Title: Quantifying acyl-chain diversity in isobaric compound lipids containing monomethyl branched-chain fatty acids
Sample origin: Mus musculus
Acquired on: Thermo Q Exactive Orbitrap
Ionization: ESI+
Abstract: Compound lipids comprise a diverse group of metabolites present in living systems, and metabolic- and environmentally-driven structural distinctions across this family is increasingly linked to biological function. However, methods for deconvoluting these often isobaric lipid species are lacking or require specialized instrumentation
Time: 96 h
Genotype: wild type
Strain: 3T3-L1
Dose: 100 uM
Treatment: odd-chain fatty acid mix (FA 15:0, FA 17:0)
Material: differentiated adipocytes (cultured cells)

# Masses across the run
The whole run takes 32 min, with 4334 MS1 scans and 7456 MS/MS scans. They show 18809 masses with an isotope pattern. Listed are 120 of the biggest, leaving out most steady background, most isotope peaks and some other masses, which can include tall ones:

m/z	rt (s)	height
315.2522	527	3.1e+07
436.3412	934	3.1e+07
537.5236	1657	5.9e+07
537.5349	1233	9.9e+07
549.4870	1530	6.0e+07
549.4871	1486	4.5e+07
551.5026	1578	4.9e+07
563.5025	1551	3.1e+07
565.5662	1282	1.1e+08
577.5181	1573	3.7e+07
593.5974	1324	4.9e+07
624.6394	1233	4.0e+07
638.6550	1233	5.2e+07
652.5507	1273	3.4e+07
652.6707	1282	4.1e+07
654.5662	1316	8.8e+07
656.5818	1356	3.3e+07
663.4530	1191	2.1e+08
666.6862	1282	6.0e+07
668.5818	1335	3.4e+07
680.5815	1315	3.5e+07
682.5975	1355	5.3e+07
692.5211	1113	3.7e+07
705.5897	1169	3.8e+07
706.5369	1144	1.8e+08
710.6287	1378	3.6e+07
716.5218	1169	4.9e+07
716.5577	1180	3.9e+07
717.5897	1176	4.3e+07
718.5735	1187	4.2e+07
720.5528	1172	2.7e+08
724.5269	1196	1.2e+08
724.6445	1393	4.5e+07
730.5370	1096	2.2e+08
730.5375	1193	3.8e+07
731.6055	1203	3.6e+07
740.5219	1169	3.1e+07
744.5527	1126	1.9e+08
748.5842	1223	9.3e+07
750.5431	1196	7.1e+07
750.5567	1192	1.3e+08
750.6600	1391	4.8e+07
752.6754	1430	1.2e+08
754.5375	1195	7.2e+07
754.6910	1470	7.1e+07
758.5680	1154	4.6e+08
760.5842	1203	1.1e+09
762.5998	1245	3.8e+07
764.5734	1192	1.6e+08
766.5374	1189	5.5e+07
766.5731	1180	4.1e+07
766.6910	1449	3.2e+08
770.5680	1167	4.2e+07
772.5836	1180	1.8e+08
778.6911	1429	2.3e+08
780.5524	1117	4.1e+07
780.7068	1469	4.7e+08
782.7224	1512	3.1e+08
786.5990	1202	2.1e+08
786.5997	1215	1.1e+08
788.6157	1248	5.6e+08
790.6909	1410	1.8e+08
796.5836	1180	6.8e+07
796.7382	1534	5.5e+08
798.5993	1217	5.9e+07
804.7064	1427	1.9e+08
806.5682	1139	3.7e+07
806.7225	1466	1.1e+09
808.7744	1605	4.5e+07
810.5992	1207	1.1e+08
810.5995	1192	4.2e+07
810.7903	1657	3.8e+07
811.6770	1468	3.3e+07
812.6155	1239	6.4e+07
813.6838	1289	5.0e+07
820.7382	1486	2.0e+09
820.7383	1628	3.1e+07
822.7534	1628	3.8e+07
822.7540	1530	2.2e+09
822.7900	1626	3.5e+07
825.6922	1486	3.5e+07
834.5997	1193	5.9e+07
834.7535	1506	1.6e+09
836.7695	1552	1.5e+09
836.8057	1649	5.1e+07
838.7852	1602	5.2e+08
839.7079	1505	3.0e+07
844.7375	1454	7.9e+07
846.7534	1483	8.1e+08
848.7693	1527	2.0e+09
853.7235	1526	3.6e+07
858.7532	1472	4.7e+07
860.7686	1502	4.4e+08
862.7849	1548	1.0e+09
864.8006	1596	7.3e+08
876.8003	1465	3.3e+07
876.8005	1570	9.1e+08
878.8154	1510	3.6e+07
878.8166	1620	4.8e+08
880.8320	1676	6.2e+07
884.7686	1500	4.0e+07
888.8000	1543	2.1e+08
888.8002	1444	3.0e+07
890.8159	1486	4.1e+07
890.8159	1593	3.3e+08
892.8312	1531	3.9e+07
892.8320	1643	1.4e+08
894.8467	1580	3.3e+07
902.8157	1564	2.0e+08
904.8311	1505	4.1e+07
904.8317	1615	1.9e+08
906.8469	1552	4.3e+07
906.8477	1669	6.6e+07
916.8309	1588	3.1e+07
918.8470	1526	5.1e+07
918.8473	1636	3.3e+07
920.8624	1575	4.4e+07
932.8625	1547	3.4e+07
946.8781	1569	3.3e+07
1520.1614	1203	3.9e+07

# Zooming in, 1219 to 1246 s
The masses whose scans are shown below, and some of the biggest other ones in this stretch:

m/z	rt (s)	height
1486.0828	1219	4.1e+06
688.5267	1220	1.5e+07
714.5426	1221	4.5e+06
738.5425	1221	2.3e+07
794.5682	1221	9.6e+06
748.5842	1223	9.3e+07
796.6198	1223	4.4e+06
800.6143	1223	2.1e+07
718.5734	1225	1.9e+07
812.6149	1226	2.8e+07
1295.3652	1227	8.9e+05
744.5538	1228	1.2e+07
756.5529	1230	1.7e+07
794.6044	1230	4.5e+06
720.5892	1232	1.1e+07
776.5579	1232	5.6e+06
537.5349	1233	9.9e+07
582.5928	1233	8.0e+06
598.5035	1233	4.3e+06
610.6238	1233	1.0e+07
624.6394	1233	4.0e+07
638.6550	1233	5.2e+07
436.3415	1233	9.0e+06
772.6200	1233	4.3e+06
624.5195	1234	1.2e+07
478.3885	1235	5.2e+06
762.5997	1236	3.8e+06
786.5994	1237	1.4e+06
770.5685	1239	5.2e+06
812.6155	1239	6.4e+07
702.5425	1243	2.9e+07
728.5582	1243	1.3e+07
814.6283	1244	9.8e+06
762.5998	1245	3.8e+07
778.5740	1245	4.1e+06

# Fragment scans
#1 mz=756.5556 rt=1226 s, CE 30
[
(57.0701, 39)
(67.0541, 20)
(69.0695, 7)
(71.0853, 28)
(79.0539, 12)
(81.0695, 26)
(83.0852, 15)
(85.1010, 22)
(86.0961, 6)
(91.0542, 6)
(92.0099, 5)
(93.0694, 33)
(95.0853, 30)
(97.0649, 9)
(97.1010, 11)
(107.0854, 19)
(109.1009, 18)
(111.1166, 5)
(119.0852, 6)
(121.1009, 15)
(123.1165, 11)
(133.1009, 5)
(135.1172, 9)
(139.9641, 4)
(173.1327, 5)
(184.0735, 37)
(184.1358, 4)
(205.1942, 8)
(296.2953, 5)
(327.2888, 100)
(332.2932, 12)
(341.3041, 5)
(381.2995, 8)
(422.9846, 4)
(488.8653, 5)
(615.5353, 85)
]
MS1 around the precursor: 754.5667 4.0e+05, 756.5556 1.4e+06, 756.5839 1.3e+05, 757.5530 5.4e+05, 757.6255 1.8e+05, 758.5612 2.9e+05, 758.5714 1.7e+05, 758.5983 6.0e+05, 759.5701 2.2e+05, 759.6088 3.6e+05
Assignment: Composition C42H79NO8P+; not identified further. Estimated probability 0.93. Class: Glycerophospholipids.
Peaks:
- m/z 57.0701 C4H9+
- m/z 67.0541 C5H7+
- m/z 69.0695 C5H9+
- m/z 71.0853 C5H11+
- m/z 79.0539 C6H7+
- m/z 81.0695 C6H9+
- m/z 83.0852 C6H11+
- m/z 85.1010 C6H13+
- m/z 86.0961 C5H12N+
- m/z 91.0542 C7H7+
- m/z 93.0694 C7H9+
- m/z 95.0853 C7H11+
- m/z 97.0649 C6H9O+
- m/z 97.1010 C7H13+
- m/z 107.0854 C8H11+
- m/z 109.1009 C8H13+
- m/z 111.1166 C8H15+
- m/z 119.0852 C9H11+
- m/z 121.1009 C9H13+
- m/z 123.1165 C9H15+
- m/z 133.1009 C10H13+
- m/z 135.1172 C10H15+
- m/z 173.1327 C13H17+
- m/z 184.0735 C5H15NO4P+
- m/z 205.1942 C15H25+
- m/z 327.2888 C20H39O3+
- m/z 332.2932 C22H38NO+
- m/z 341.3041 C21H41O3+
- m/z 381.2995 C23H41O4+

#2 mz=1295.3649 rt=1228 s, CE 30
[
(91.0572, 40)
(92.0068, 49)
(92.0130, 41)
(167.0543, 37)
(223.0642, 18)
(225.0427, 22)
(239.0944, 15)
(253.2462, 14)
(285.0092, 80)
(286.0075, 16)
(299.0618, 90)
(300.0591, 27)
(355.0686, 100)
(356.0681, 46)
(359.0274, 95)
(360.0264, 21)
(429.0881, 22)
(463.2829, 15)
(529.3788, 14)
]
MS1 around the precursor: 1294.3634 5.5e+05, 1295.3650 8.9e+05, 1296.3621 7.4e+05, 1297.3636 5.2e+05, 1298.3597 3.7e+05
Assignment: Reads as siloxane background ion. Estimated probability 0.95.

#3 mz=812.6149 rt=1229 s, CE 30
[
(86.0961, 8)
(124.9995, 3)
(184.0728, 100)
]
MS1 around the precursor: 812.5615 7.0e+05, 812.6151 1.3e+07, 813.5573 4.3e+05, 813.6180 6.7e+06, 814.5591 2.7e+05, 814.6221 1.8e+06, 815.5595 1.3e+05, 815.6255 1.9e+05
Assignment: Lipid: PC 38:3 (C46H86NO8P, [M+H]+).
Peaks:
- m/z 86.0961 C5H12N+
- m/z 184.0728 C5H15NO4P+

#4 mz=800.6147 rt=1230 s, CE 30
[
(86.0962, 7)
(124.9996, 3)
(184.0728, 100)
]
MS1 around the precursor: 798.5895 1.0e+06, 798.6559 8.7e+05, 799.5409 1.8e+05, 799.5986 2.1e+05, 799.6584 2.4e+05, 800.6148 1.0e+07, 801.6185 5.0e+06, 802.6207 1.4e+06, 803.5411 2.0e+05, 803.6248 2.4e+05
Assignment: Likely formula C45H86NO8P ([M+H]+, ion C45H87NO8P+). Estimated probability 0.98.
Peaks:
- m/z 86.0962 C5H12N+
- m/z 184.0728 C5H15NO4P+

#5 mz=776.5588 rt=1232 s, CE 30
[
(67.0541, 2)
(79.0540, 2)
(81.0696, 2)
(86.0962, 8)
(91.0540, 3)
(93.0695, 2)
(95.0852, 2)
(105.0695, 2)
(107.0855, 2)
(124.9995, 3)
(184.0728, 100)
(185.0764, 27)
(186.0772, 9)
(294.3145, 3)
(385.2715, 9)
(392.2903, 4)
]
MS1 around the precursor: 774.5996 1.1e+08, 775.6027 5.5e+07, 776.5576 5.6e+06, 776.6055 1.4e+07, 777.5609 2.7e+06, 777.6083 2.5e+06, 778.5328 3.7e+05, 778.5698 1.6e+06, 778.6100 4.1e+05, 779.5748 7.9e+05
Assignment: Composition C45H79NO7P+; not identified further. Estimated probability 0.99. Class: Glycerophospholipids.
Peaks:
- m/z 86.0962 C5H12N+
- m/z 184.0728 C5H15NO4P+

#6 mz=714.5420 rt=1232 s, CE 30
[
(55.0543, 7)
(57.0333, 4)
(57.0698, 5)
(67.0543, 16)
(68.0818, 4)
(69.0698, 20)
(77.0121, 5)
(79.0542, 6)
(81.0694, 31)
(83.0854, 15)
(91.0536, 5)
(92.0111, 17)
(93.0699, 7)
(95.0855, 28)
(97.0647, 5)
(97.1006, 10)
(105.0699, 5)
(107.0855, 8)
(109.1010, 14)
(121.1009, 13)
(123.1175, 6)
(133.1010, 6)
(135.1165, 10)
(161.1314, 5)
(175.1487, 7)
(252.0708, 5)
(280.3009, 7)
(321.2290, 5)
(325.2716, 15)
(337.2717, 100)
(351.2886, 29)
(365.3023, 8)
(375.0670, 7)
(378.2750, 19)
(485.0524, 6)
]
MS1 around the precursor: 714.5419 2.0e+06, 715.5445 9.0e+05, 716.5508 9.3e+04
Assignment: Composition C40H77NO7P+; not identified further. Estimated probability 0.98. Class: Glycerophospholipids.
Peaks:
- m/z 55.0543 C4H7+
- m/z 57.0333 C3H5O+
- m/z 57.0698 C4H9+
- m/z 67.0543 C5H7+
- m/z 69.0698 C5H9+
- m/z 79.0542 C6H7+
- m/z 81.0694 C6H9+
- m/z 83.0854 C6H11+
- m/z 91.0536 C7H7+
- m/z 93.0699 C7H9+
- m/z 95.0855 C7H11+
- m/z 97.0647 C6H9O+
- m/z 97.1006 C7H13+
- m/z 105.0699 C8H9+
- m/z 107.0855 C8H11+
- m/z 109.1010 C8H13+
- m/z 121.1009 C9H13+
- m/z 123.1175 C9H15+
- m/z 133.1010 C10H13+
- m/z 135.1165 C10H15+
- m/z 161.1314 C12H17+
- m/z 337.2717 C21H37O3+
- m/z 351.2886 C22H39O3+
- m/z 378.2750 C19H41NO4P+

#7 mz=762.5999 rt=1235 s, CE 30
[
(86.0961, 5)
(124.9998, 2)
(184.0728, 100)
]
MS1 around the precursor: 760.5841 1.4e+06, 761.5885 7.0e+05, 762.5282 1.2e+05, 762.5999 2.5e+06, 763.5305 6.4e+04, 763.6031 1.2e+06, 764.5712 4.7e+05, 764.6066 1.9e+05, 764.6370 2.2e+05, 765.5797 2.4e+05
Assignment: Level 3: PC 34:0 | C42H84NO8P | [M+H]+. Only the total of carbons and double bonds is known.
Peaks:
- m/z 86.0961 C5H12N+
- m/z 184.0728 C5H15NO4P+

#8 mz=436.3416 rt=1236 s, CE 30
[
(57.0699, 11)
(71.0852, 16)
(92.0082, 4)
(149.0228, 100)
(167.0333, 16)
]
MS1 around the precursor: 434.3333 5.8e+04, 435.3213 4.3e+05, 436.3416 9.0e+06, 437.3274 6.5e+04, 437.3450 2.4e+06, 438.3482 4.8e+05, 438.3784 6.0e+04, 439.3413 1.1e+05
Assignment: Likely formula C26H42O4 ([M+NH4]+, ion C26H46NO4+). Estimated probability 0.93.
Structure candidates for C26H42O4 [M+NH4]+, most likely first:
- Dinonyl phthalate, CCCCCCCCCOC(=O)c1ccccc1C(=O)OCCCCCCCCC: 0.11
- Octyl decyl phthalate, CCCCCCCCCCOC(=O)c1ccccc1C(=O)OCCCCCCCC: 0.05
- 1-O-heptyl 2-O-undecyl benzene-1,2-dicarboxylate, CCCCCCCCCCCOC(=O)c1ccccc1C(=O)OCCCCCCC: 0.04
- bis(2-ethylheptyl) benzene-1,2-dicarboxylate, CCCCCC(CC)COC(=O)c1ccccc1C(=O)OCC(CC)CCCCC: 0.03
- other: 0.77
Peaks:
- m/z 57.0699 C4H9+
- m/z 71.0852 C5H11+
- m/z 149.0228 C8H5O3+
- m/z 167.0333 C8H7O4+

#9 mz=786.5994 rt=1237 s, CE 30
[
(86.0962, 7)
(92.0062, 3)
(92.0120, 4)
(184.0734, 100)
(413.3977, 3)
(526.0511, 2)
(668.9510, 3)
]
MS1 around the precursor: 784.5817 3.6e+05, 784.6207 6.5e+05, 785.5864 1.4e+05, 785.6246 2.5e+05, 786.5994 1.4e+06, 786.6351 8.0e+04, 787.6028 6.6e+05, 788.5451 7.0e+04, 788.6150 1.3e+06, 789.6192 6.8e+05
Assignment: PC 36:2, C44H84NO8P, [M+H]+; phosphatidylcholine by its class-specific fragments. Only the total of carbons and double bonds is known.
Peaks:
- m/z 86.0962 C5H12N+
- m/z 184.0734 C5H15NO4P+

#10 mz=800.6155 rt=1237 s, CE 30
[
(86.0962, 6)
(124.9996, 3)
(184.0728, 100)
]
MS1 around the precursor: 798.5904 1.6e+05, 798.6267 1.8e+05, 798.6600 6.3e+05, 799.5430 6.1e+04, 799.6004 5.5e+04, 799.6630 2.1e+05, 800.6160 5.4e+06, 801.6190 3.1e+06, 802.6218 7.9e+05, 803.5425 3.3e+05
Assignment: Likely formula C45H86NO8P ([M+H]+, ion C45H87NO8P+). Estimated probability 0.98. Class: Glycerophospholipids.
Peaks:
- m/z 86.0962 C5H12N+
- m/z 184.0728 C5H15NO4P+

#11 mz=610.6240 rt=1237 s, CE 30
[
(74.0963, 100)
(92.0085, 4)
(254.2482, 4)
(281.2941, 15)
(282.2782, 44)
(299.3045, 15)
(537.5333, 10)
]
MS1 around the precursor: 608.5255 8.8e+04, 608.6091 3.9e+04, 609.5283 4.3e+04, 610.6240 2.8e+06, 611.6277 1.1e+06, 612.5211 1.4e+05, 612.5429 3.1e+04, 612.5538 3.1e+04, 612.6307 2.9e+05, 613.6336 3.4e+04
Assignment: Ion C38H80N3O2+; neutral C38H79N3O2, RDBE 1; structure open.
Peaks:
- m/z 74.0963 C4H12N+
- m/z 281.2941 C18H37N2+
- m/z 282.2782 C18H36NO+
- m/z 299.3045 C18H39N2O+
- m/z 537.5333 C34H69N2O2+ (C4H11N lost)

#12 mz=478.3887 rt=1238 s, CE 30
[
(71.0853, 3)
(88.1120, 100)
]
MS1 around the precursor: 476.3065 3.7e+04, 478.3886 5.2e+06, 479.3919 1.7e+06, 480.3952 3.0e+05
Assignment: Best ion formula, uncertain: C29H52NO4+. Estimated probability 0.81.
Peaks:
- m/z 88.1120 C5H14N+

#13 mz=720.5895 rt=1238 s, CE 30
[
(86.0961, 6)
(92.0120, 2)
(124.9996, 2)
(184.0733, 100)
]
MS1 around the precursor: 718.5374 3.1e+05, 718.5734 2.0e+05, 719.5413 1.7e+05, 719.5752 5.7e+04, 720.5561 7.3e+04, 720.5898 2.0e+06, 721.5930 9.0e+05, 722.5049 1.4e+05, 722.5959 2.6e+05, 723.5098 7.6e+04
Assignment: Level 3: PC O-32:0 | C40H82NO7P | [M+H]+. Only the total of carbons and double bonds is known.
Peaks:
- m/z 86.0961 C5H12N+
- m/z 184.0733 C5H15NO4P+

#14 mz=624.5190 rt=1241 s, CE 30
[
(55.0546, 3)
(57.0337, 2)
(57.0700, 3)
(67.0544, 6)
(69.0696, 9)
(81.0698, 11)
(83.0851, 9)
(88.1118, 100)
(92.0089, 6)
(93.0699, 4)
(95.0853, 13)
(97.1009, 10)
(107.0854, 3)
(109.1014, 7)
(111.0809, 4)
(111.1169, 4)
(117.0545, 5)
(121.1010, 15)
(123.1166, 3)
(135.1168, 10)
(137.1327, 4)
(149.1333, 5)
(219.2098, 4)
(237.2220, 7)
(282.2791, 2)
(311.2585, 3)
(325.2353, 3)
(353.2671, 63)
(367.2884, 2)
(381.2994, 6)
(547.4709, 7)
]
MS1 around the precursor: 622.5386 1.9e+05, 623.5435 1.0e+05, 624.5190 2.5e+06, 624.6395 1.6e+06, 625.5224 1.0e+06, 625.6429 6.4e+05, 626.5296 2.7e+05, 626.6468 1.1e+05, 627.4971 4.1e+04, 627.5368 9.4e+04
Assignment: Composition C37H70NO6+; not identified further. Estimated probability 0.93. Class: Glycerolipids.
Peaks:
- m/z 67.0544 C5H7+
- m/z 69.0696 C5H9+
- m/z 81.0698 C6H9+
- m/z 83.0851 C6H11+
- m/z 95.0853 C7H11+
- m/z 97.1009 C7H13+
- m/z 109.1014 C8H13+
- m/z 117.0545 C5H9O3+
- m/z 121.1010 C9H13+
- m/z 135.1168 C10H15+
- m/z 137.1327 C10H17+
- m/z 353.2671 C21H37O4+
- m/z 381.2994 C23H41O4+
- m/z 547.4709 C35H63O4+ (C2H7NO2 lost)

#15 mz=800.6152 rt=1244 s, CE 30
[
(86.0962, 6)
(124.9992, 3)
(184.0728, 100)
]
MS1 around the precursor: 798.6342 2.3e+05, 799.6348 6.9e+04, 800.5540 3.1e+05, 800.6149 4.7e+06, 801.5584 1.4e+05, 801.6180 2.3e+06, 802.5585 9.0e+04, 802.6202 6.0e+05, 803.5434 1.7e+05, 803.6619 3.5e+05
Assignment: Composition C45H87NO8P+; not identified further. Estimated probability 1.00.
Peaks:
- m/z 86.0962 C5H12N+
- m/z 184.0728 C5H15NO4P+

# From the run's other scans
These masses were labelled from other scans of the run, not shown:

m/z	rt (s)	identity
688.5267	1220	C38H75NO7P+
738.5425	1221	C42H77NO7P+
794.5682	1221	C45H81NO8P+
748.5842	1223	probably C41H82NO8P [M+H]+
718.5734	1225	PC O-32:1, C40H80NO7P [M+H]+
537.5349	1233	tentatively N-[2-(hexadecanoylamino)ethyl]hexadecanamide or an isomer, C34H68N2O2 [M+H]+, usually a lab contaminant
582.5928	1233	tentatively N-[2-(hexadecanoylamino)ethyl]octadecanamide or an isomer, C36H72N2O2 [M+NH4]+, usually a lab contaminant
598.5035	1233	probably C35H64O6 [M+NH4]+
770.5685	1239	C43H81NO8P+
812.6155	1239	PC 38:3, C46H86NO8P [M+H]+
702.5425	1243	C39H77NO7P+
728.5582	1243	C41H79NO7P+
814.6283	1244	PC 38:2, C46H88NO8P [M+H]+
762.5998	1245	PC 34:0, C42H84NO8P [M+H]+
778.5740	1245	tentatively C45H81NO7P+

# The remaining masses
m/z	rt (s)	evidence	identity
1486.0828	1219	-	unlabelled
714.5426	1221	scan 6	C40H77NO7P+
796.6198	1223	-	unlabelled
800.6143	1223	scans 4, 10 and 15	probably C45H86NO8P [M+H]+
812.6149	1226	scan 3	PC 38:3, C46H86NO8P [M+H]+
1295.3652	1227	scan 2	probably a siloxane background ion
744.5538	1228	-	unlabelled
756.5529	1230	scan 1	C42H79NO8P+
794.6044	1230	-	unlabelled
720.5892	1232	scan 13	PC O-32:0, C40H82NO7P [M+H]+
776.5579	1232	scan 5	C45H79NO7P+
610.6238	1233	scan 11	C38H80N3O2+
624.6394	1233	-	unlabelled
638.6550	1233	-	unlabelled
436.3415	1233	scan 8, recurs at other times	probably C26H42O4 [M+NH4]+ (perhaps background, or a peak's tail)
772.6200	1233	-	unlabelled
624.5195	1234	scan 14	C37H70NO6+
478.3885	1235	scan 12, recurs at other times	tentatively C29H52NO4+ (perhaps background, or a peak's tail)
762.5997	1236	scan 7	PC 34:0, C42H84NO8P [M+H]+
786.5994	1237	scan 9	PC 36:2, C44H84NO8P [M+H]+